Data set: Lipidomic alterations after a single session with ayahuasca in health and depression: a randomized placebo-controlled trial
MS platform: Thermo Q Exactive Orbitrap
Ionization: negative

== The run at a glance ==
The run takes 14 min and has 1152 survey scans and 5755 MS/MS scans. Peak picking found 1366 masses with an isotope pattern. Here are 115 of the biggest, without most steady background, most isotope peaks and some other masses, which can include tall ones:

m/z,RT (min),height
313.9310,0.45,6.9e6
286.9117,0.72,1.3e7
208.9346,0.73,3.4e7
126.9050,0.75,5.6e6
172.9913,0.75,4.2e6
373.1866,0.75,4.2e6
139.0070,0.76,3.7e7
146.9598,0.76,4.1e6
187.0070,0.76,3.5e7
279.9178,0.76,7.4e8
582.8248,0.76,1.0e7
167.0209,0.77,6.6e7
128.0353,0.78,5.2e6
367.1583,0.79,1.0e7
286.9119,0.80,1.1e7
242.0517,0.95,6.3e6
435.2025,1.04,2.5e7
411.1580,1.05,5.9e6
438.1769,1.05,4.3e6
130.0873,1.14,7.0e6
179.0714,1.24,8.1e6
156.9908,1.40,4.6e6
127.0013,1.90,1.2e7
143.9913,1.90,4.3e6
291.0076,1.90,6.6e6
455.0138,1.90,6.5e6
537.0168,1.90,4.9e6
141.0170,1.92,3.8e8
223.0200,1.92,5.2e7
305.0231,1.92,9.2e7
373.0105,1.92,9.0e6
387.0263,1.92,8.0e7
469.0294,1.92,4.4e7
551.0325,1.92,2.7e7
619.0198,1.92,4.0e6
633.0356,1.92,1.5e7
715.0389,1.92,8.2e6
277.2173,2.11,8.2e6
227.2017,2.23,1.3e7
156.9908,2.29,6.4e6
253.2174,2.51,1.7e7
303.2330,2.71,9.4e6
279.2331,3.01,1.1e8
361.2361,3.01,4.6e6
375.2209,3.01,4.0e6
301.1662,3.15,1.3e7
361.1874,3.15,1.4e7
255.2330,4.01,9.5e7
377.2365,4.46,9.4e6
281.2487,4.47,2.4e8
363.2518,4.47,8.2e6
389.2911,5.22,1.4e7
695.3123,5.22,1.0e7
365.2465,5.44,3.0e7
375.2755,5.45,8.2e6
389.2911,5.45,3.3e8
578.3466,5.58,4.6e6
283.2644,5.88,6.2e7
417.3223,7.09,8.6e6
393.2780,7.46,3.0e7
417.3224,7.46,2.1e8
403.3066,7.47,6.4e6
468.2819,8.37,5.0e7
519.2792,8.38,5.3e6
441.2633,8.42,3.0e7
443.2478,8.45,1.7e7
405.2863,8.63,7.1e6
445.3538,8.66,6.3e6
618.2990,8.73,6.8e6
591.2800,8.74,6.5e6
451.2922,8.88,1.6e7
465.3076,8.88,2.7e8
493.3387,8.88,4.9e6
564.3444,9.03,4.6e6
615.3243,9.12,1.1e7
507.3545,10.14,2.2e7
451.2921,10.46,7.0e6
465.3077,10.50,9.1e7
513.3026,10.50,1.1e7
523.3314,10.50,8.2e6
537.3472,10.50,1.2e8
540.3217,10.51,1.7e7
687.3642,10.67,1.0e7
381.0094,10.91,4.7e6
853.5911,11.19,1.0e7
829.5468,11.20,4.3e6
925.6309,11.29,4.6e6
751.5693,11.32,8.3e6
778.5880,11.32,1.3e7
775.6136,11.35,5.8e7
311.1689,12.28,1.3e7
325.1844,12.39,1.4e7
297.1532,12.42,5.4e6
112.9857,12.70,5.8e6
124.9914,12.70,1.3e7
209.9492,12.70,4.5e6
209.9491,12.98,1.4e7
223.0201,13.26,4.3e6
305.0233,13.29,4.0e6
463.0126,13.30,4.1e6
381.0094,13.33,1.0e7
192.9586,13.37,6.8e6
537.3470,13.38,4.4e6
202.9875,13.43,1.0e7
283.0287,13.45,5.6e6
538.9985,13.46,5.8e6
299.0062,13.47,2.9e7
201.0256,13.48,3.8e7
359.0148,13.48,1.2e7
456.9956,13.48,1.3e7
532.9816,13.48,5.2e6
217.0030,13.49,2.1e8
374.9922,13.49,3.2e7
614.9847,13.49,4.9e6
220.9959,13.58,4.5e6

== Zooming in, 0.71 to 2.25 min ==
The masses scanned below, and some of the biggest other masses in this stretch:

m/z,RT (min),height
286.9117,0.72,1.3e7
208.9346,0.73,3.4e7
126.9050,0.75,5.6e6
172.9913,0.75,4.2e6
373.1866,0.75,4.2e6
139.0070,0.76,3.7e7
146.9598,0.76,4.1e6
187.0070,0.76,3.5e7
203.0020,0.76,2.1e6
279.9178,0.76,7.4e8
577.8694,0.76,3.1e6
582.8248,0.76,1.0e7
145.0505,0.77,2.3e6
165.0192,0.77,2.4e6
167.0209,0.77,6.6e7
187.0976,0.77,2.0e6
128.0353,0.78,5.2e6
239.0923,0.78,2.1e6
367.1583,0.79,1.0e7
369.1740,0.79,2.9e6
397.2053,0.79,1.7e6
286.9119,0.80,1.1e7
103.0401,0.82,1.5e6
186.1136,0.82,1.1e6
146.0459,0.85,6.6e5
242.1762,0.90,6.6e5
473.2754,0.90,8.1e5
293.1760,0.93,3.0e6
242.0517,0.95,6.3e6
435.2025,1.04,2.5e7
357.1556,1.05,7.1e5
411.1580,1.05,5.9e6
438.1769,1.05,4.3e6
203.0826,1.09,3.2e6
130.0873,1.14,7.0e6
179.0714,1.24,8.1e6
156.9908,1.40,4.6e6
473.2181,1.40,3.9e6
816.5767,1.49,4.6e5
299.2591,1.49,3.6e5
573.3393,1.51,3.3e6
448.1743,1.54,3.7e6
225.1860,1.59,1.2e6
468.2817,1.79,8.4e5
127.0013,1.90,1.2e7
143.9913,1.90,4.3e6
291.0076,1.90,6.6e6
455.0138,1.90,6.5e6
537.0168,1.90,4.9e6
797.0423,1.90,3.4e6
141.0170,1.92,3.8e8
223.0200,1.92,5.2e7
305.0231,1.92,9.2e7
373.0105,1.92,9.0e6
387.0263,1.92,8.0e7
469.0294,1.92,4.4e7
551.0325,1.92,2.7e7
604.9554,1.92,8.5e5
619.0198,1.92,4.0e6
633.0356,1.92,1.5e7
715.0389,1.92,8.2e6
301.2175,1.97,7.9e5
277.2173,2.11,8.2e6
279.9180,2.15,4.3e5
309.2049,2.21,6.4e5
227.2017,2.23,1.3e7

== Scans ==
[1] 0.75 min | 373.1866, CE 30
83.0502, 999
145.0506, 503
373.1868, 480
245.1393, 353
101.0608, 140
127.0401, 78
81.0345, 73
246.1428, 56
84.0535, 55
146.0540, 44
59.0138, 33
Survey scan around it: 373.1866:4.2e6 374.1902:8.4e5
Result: Likely formula C18H30O8 ([M-H]-, ion C18H29O8-). Estimated probability 0.98.
Peak formulas, by exact mass: 81.0345 = C5H5O-; 83.0502 = C5H7O-; 101.0608 = C5H9O2-; 127.0401 = C6H7O3-; 145.0506 = C6H9O4-; 245.1393 = C12H21O5- loss of C6H8O3; 373.1868 = C18H29O8- (precursor)

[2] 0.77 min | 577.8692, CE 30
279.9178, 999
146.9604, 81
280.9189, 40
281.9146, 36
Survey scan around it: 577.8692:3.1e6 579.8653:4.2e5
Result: Likely inorganic or metal-containing ion. Estimated probability 0.80.

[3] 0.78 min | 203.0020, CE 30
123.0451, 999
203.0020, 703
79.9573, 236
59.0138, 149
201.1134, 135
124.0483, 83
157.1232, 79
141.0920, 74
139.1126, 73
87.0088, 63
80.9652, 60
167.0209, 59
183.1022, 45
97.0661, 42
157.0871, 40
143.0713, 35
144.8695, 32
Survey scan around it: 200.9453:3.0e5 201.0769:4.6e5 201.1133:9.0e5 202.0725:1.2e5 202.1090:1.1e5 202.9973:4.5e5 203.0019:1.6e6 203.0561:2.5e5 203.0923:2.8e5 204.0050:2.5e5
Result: Composition C7H7O5S-; not identified further. Estimated probability 1.00.
Peak formulas, by exact mass: 59.0138 = C2H3O2- loss of C5H4O3S; 80.9652 = HO3S- loss of C7H6O2; 87.0088 = C3H3O3- loss of C4H4O2S; 123.0451 = C7H7O2- loss of SO3; 203.0020 = C7H7O5S- (precursor)

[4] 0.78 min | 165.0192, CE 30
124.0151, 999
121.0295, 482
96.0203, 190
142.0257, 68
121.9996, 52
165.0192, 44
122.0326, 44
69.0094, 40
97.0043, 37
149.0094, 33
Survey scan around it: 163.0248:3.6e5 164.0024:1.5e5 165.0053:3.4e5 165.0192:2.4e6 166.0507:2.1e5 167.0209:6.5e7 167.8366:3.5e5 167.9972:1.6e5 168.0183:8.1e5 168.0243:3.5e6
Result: Precursor loses CO2 to 121.0295. Small ions: 96.0203 C3H2N3O-.

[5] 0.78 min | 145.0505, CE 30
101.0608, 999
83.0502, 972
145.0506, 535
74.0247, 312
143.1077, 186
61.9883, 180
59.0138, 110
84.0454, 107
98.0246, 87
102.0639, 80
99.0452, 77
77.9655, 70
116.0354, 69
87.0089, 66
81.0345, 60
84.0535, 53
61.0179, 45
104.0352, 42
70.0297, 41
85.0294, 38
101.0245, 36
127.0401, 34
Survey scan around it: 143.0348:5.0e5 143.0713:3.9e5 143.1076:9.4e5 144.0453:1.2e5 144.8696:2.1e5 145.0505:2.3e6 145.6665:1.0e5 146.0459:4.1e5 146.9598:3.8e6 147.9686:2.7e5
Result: Appears at about the same time as scan 1, whose fragments include this mass, so it may be a piece formed before the scan. Going by this scan only: Best ion formula, uncertain: C6H9O4-. A better scan would help confirm this. Estimated probability 0.89.
Peak formulas, by exact mass: 59.0138 = C2H3O2- loss of C4H6O2; 81.0345 = C5H5O- loss of CH2O2 + H2O; 83.0502 = C5H7O- loss of CH2O3; 87.0089 = C3H3O3- loss of C3H6O; 99.0452 = C5H7O2- loss of CH2O2; 101.0608 = C5H9O2- loss of CO2; 145.0506 = C6H9O4- (precursor)

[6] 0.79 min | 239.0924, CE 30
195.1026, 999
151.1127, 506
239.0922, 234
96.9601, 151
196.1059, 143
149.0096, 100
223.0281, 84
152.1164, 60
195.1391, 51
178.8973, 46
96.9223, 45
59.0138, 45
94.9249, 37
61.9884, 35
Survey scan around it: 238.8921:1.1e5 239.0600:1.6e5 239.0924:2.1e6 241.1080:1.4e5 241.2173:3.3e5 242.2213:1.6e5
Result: Likely formula C12H16O5 ([M-H]-, ion C12H15O5-). Estimated probability 0.98.
Peak formulas, by exact mass: 59.0138 = C2H3O2- loss of C10H12O3; 151.1127 = C10H15O- loss of C2O4; 195.1026 = C11H15O3- loss of CO2; 239.0922 = C12H15O5- (precursor)
Candidates for C12H16O5 [M-H]-, with the chance of each: CMPF, CCCc1oc(CCC(=O)O)c(C(=O)O)c1C 31%; 3,4-dimethyl-5-carboxyethyl-2-furanpropanoic acid, Cc1c(CCC(=O)O)oc(CCC(=O)O)c1C 17%; 2-carboxyethyl-5-furanpentanoic acid, O=C(O)CCCCc1ccc(CCC(=O)O)o1 5%; other 47%

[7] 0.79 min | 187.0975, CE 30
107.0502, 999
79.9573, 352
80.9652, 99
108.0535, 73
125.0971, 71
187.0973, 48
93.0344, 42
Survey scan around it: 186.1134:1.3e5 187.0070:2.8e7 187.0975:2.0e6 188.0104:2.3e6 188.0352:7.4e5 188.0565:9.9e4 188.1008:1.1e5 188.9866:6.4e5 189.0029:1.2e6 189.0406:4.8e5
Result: Likely formula C9H16O4 ([M-H]-, ion C9H15O4-). Estimated probability 0.96.
Peak formulas, by exact mass: 93.0344 = C6H5O-; 107.0502 = C7H7O-; 125.0971 = C8H13O- loss of CH2O3; 187.0973 = C9H15O4- (precursor)
Candidates for C9H16O4 [M-H]-, with the chance of each: 3,4-dimethylheptanedioic acid, CC(CCC(=O)O)C(C)CC(=O)O 9%; Azelaic acid, O=C(O)CCCCCCCC(=O)O 5%; other 86%

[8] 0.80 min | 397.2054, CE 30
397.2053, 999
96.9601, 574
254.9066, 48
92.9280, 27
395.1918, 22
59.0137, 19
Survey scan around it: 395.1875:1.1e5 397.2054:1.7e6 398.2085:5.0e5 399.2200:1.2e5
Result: Formula candidates: C21H33O5S- 0.12.

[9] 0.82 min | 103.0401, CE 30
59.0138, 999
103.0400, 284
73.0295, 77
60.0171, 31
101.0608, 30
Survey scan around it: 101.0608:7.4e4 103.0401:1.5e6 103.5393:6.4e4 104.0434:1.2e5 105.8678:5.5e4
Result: Composition C4H7O3-; not identified further. Estimated probability 1.00.
Peak formulas, by exact mass: 59.0138 = C2H3O2- loss of C2H4O; 73.0295 = C3H5O2- loss of CH2O; 103.0400 = C4H7O3- (precursor)

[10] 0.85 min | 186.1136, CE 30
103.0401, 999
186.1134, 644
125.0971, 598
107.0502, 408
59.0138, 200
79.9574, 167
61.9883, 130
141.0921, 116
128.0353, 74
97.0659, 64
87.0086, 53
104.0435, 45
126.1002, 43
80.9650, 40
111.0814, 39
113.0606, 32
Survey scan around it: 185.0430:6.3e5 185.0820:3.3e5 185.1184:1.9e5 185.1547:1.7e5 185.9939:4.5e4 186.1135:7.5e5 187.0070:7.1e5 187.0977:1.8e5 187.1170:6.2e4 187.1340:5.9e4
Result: Best ion formula, uncertain: C9H16NO3-. Estimated probability 0.90.
Peak formulas, by exact mass: 59.0138 = C2H3O2- loss of C7H13NO; 87.0086 = C3H3O3- loss of C6H13N; 97.0659 = C6H9O- loss of C3H7NO2; 103.0401 = C4H7O3- loss of C5H9N; 107.0502 = C7H7O-; 125.0971 = C8H13O- loss of CH3NO2; 128.0353 = C5H6NO3- loss of C4H10; 141.0921 = C8H13O2- loss of CH3NO; 186.1134 = C9H16NO3- (precursor)

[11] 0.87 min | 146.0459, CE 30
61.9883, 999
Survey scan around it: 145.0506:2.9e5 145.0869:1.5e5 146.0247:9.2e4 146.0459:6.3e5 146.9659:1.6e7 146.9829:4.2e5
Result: Composition C5H8NO4-; not identified further. Estimated probability 1.00.

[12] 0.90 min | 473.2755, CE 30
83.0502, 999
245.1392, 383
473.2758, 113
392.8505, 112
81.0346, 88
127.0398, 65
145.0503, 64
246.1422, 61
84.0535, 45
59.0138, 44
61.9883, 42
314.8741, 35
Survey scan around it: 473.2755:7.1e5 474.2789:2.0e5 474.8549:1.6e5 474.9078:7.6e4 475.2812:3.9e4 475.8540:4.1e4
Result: Formula candidates: C24H41O9- 0.85. The first would be C24H42O9 as [M-H]-. If C24H41O9-: peaks explained: 245.1392 C12H21O5-, 145.0503 C6H9O4-, 127.0398 C6H7O3-, 83.0502 C5H7O-, 81.0346 C5H5O-, 59.0138 C2H3O2-.

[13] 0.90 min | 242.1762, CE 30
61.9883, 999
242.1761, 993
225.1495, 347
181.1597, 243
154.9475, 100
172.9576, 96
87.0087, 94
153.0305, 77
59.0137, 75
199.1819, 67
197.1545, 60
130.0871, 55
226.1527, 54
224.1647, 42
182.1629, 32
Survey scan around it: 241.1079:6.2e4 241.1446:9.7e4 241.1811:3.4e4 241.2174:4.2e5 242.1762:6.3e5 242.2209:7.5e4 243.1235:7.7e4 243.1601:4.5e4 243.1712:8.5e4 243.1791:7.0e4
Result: Composition C13H24NO3-; not identified further. Estimated probability 0.96.
Peak formulas, by exact mass: 59.0137 = C2H3O2- loss of C11H21NO; 87.0087 = C3H3O3- loss of C10H21N; 130.0871 = C6H12NO2- loss of C7H12O; 181.1597 = C12H21O- loss of CH3NO2; 197.1545 = C12H21O2- loss of CH3NO; 224.1647 = C13H22NO2- loss of H2O; 225.1495 = C13H21O3- loss of NH3; 242.1761 = C13H24NO3- (precursor)

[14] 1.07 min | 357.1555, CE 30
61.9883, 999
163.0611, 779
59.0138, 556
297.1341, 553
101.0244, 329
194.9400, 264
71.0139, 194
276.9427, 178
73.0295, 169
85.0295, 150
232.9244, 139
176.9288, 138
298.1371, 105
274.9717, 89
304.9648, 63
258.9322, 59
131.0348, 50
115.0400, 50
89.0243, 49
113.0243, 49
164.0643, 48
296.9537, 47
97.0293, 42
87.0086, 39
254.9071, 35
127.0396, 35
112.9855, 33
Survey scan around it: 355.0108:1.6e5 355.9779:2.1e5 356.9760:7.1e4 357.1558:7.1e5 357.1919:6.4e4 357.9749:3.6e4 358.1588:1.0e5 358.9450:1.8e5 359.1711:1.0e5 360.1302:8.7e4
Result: Composition C17H25O8-; not identified further. Estimated probability 0.99.
Peak formulas, by exact mass: 59.0138 = C2H3O2-; 71.0139 = C3H3O2-; 73.0295 = C3H5O2-; 85.0295 = C4H5O2-; 89.0243 = C3H5O3-; 97.0293 = C5H5O2-; 101.0244 = C4H5O3-; 113.0243 = C5H5O3-; 115.0400 = C5H7O3-; 131.0348 = C5H7O4-; 163.0611 = C6H11O5- loss of C11H14O3; 297.1341 = C15H21O6- loss of C2H4O2

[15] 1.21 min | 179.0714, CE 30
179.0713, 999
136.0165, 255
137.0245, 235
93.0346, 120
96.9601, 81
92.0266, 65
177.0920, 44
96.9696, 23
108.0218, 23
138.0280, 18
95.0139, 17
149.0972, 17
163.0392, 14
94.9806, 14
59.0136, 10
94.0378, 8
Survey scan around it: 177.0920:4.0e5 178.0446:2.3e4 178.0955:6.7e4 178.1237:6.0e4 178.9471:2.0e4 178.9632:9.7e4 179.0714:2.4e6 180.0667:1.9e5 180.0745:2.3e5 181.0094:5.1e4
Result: [M-H]- of Propylparaben (C10H12O3); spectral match. C(CC)OC(=O)c1ccc(O)cc1 The isomer Ethyl 2-methoxybenzoate (CCOC(=O)c1ccccc1OC) fits about as well.
Peak formulas, by exact mass: 92.0266 = C6H4O-•; 93.0346 = C6H5O- loss of C4H6O2; 95.0139 = C5H3O2- loss of C5H8O; 136.0165 = C7H4O3-•; 137.0245 = C7H5O3- loss of C3H6; 179.0713 = C10H11O3- (precursor)

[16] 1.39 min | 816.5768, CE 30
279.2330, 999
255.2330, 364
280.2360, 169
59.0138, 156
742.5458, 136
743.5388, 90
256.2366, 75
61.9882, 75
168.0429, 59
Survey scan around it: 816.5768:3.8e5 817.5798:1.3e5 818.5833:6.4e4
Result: Likely formula C42H80NO8P ([M+CH3COO]-, ion C44H83NO10P-). Estimated probability 0.99. Class: Glycerophospholipids.
Peak formulas, by exact mass: 59.0138 = C2H3O2-; 168.0429 = C4H11NO4P-; 255.2330 = C16H31O2-; 279.2330 = C18H31O2-

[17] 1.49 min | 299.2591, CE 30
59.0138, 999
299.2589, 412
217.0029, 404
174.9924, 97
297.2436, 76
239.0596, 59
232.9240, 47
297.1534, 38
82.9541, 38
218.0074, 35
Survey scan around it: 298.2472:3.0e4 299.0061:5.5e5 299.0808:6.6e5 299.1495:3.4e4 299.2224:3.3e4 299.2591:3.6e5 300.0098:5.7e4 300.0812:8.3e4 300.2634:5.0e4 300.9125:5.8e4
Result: Best ion formula, uncertain: C18H35O3-. Estimated probability 0.62. The spectrum may be mixed.
Peak formulas, by exact mass: 59.0138 = C2H3O2-; 299.2589 = C18H35O3- (precursor)
Candidates for C18H36O3 [M-H]-, with the chance of each: 3-hydroxyoctadecanoate, CCCCCCCCCCCCCCCC(O)CC(=O)O 32%; other 68%

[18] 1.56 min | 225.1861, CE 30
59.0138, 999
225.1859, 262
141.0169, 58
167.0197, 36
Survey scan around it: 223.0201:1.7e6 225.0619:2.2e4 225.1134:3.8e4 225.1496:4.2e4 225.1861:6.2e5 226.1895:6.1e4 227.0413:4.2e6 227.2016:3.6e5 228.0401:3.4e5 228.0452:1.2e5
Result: Composition C14H25O2-; not identified further. Estimated probability 0.93. Class: Fatty Acyls.
Peak formulas, by exact mass: 59.0138 = C2H3O2- loss of C12H22; 225.1859 = C14H25O2- (precursor)
Candidates for C14H26O2 [M-H]-, with the chance of each: 7E-Dodecenyl acetate, CCCCC=CCCCCCCOC(C)=O 25%; other 75%

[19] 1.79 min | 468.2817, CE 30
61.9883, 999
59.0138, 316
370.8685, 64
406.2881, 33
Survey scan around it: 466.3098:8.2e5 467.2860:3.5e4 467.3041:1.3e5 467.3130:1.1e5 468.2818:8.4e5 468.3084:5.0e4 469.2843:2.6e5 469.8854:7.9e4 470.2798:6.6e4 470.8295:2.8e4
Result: Formula only (level 4): ion C21H42NO10-; adduct uncertain.
Peak formulas, by exact mass: 59.0138 = C2H3O2-

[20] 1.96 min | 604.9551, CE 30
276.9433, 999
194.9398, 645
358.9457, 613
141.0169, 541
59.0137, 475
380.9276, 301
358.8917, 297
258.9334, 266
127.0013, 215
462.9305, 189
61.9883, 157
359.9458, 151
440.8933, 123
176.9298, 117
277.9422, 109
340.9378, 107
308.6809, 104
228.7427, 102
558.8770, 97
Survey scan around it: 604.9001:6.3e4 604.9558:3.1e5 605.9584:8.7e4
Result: Likely inorganic or metal-containing ion. Estimated probability 0.65.

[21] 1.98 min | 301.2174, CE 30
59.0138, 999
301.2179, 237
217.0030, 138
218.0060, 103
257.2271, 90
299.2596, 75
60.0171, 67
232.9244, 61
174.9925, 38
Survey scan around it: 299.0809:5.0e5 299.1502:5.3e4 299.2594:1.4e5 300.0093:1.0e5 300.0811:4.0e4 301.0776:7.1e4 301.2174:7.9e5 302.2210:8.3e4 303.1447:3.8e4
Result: Best ion formula, uncertain: C20H29O2-. Estimated probability 0.65.
Peak formulas, by exact mass: 59.0138 = C2H3O2-; 257.2271 = C19H29- loss of CO2; 301.2179 = C20H29O2- (precursor)

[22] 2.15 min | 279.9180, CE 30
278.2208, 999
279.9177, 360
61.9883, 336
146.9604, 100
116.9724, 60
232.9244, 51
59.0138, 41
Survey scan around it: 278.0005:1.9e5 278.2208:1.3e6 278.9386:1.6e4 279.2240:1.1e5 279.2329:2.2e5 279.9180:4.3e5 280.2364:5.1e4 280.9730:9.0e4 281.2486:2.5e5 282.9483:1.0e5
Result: Best ion formula, uncertain: C2F6NO4S2-.

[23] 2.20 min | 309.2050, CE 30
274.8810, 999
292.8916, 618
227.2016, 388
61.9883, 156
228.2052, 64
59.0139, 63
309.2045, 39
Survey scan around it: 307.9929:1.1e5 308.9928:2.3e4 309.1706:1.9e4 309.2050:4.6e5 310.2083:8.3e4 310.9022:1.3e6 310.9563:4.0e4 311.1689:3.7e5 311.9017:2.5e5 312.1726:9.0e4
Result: Best ion formula, uncertain: C16H30NaO4-. Another ion of the same compound would help confirm this. Much of the strong signal is not assigned to this ion.

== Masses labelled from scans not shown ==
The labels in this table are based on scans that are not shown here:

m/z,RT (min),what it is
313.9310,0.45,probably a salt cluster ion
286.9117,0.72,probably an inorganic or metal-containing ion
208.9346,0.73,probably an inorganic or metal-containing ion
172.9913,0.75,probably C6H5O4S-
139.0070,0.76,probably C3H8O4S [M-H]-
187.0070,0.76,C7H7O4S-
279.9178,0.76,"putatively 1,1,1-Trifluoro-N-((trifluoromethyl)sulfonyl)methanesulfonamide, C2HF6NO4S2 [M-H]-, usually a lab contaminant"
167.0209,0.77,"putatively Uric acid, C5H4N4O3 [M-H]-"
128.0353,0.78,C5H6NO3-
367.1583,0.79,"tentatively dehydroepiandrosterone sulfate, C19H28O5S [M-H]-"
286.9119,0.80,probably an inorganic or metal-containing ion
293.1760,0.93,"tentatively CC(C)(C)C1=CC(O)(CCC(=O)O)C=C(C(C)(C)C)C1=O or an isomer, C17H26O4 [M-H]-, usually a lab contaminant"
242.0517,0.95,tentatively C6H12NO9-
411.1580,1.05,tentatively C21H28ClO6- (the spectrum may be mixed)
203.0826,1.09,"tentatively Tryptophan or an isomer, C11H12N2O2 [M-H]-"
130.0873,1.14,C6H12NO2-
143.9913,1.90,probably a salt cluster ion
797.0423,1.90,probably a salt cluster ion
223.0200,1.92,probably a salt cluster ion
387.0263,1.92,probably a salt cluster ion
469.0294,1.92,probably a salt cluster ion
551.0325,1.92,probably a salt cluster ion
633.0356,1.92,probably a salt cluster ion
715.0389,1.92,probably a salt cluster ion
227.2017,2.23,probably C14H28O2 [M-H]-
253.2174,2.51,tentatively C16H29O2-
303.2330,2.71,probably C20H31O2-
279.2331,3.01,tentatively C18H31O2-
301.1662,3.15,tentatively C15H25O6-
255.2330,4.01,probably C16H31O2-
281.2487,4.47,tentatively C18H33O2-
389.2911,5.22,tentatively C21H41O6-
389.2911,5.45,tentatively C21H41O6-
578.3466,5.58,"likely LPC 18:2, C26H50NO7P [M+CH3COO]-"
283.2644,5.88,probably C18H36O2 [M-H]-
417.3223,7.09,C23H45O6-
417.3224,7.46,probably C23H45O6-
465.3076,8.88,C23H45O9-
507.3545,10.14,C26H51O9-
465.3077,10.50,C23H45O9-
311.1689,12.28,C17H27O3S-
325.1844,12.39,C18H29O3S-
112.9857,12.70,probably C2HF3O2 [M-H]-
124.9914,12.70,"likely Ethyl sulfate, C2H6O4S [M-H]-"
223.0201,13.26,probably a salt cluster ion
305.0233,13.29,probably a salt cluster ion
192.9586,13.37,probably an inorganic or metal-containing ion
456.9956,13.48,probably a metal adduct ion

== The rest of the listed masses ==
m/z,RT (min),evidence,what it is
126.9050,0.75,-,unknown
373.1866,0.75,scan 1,probably C18H30O8 [M-H]-
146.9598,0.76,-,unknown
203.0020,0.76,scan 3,C7H7O5S-
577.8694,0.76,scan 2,probably an inorganic or metal-containing ion
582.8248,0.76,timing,"probably [2M+Na-2H]- of the molecule that gives 279.9178 (C2HF6NO4S2), usually a lab contaminant"
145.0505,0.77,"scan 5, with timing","C6H9O4-, probably an in-source fragment of the molecule that gives 373.1866 (C18H30O8)"
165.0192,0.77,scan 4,unknown
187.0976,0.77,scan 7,probably C9H16O4 [M-H]-
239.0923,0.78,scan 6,probably C12H16O5 [M-H]-
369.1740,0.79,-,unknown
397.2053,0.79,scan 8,unknown
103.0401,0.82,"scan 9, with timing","C4H7O3-, probably an in-source fragment of the molecule that gives 186.1136 (tentatively C9H16NO3-)"
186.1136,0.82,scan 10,tentatively C9H16NO3-
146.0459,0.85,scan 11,C5H8NO4-
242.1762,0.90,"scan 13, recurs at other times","C13H24NO3- (perhaps background, or a peak's tail)"
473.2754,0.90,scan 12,unknown
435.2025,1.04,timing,probably [M+CH3COO]- of the molecule that gives 411.1580 (tentatively C21H28O6)
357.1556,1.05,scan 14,C17H25O8-
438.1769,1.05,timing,probably [M+NO3]- of the molecule that gives 411.1580 (tentatively C21H28O6)
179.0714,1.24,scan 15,"putatively Propylparaben or an isomer, C10H12O3 [M-H]-"
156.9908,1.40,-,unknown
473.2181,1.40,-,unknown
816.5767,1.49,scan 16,probably C42H80NO8P [M+CH3COO]-
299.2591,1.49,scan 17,tentatively C18H35O3- (the spectrum may be mixed)
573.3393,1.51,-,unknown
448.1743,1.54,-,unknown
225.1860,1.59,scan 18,C14H25O2-
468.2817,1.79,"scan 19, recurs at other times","C21H42NO10- (perhaps background, or a peak's tail)"
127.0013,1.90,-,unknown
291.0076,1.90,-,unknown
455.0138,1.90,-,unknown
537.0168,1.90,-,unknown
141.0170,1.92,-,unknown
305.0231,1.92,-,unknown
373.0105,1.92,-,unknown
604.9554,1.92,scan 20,probably an inorganic or metal-containing ion
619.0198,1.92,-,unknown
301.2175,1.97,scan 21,tentatively C20H29O2-
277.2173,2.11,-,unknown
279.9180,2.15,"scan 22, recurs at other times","tentatively C2F6NO4S2- (perhaps background, or a peak's tail)"
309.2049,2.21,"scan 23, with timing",probably [M-H+CH3COONa]- of the molecule that gives 227.2017 (C14H28O2)
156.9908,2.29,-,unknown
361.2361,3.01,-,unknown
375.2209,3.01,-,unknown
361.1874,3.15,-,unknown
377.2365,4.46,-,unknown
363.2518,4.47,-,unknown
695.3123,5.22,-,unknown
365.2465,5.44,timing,probably [M+Cl]- of the molecule that gives 389.2911 (tentatively C19H38O4)
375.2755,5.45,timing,probably [M+HCOO]- of the molecule that gives 389.2911 (tentatively C19H38O4)
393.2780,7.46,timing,probably [M+Cl]- of the molecule that gives 417.3224 (C21H42O4)
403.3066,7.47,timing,probably [M+HCOO]- of the molecule that gives 417.3224 (C21H42O4)
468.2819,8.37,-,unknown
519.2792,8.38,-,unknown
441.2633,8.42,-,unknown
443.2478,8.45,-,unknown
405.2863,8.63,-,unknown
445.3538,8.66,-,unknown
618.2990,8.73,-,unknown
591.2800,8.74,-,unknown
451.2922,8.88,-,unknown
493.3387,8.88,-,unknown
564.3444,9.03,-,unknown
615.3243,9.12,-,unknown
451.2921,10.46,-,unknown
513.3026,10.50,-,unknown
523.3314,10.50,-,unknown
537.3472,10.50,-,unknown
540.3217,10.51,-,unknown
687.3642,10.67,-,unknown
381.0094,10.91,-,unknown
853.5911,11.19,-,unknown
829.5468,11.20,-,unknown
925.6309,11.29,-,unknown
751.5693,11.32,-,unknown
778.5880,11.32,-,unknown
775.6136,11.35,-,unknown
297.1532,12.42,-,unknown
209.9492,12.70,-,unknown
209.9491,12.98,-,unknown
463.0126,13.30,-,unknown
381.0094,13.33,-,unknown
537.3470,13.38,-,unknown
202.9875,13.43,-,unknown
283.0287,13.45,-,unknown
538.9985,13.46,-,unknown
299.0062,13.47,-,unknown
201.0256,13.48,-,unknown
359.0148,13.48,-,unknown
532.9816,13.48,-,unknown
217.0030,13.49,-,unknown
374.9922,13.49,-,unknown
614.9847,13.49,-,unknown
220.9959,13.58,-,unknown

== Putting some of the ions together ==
- At 0.75 min, 2 masses probably come from one molecule, C18H30O8: 373.1866 [M-H]- and 145.0505 fragment.
- At 0.76 min, 2 masses probably come from one molecule, putatively 1,1,1-Trifluoro-N-((trifluoromethyl)sulfonyl)methanesulfonamide (C2HF6NO4S2), usually a lab contaminant: 279.9178 [M-H]- and 582.8248 [2M+Na-2H]-.
- At 1.05 min, 3 masses probably come from one molecule, C21H28O6: 411.1580 [M+Cl]-, 435.2025 [M+CH3COO]- and 438.1769 [M+NO3]-.
- At 2.23 min, 2 masses probably come from one molecule, C14H28O2: 227.2017 [M-H]- and 309.2049 [M-H+CH3COONa]-.
- At 5.45 min, 3 masses probably come from one molecule, C19H38O4: 389.2911 [M+CH3COO]-, 375.2755 [M+HCOO]- and 365.2465 [M+Cl]-.
- At 7.46 min, 3 masses probably come from one molecule, C21H42O4: 417.3224 [M+CH3COO]-, 403.3066 [M+HCOO]- and 393.2780 [M+Cl]-.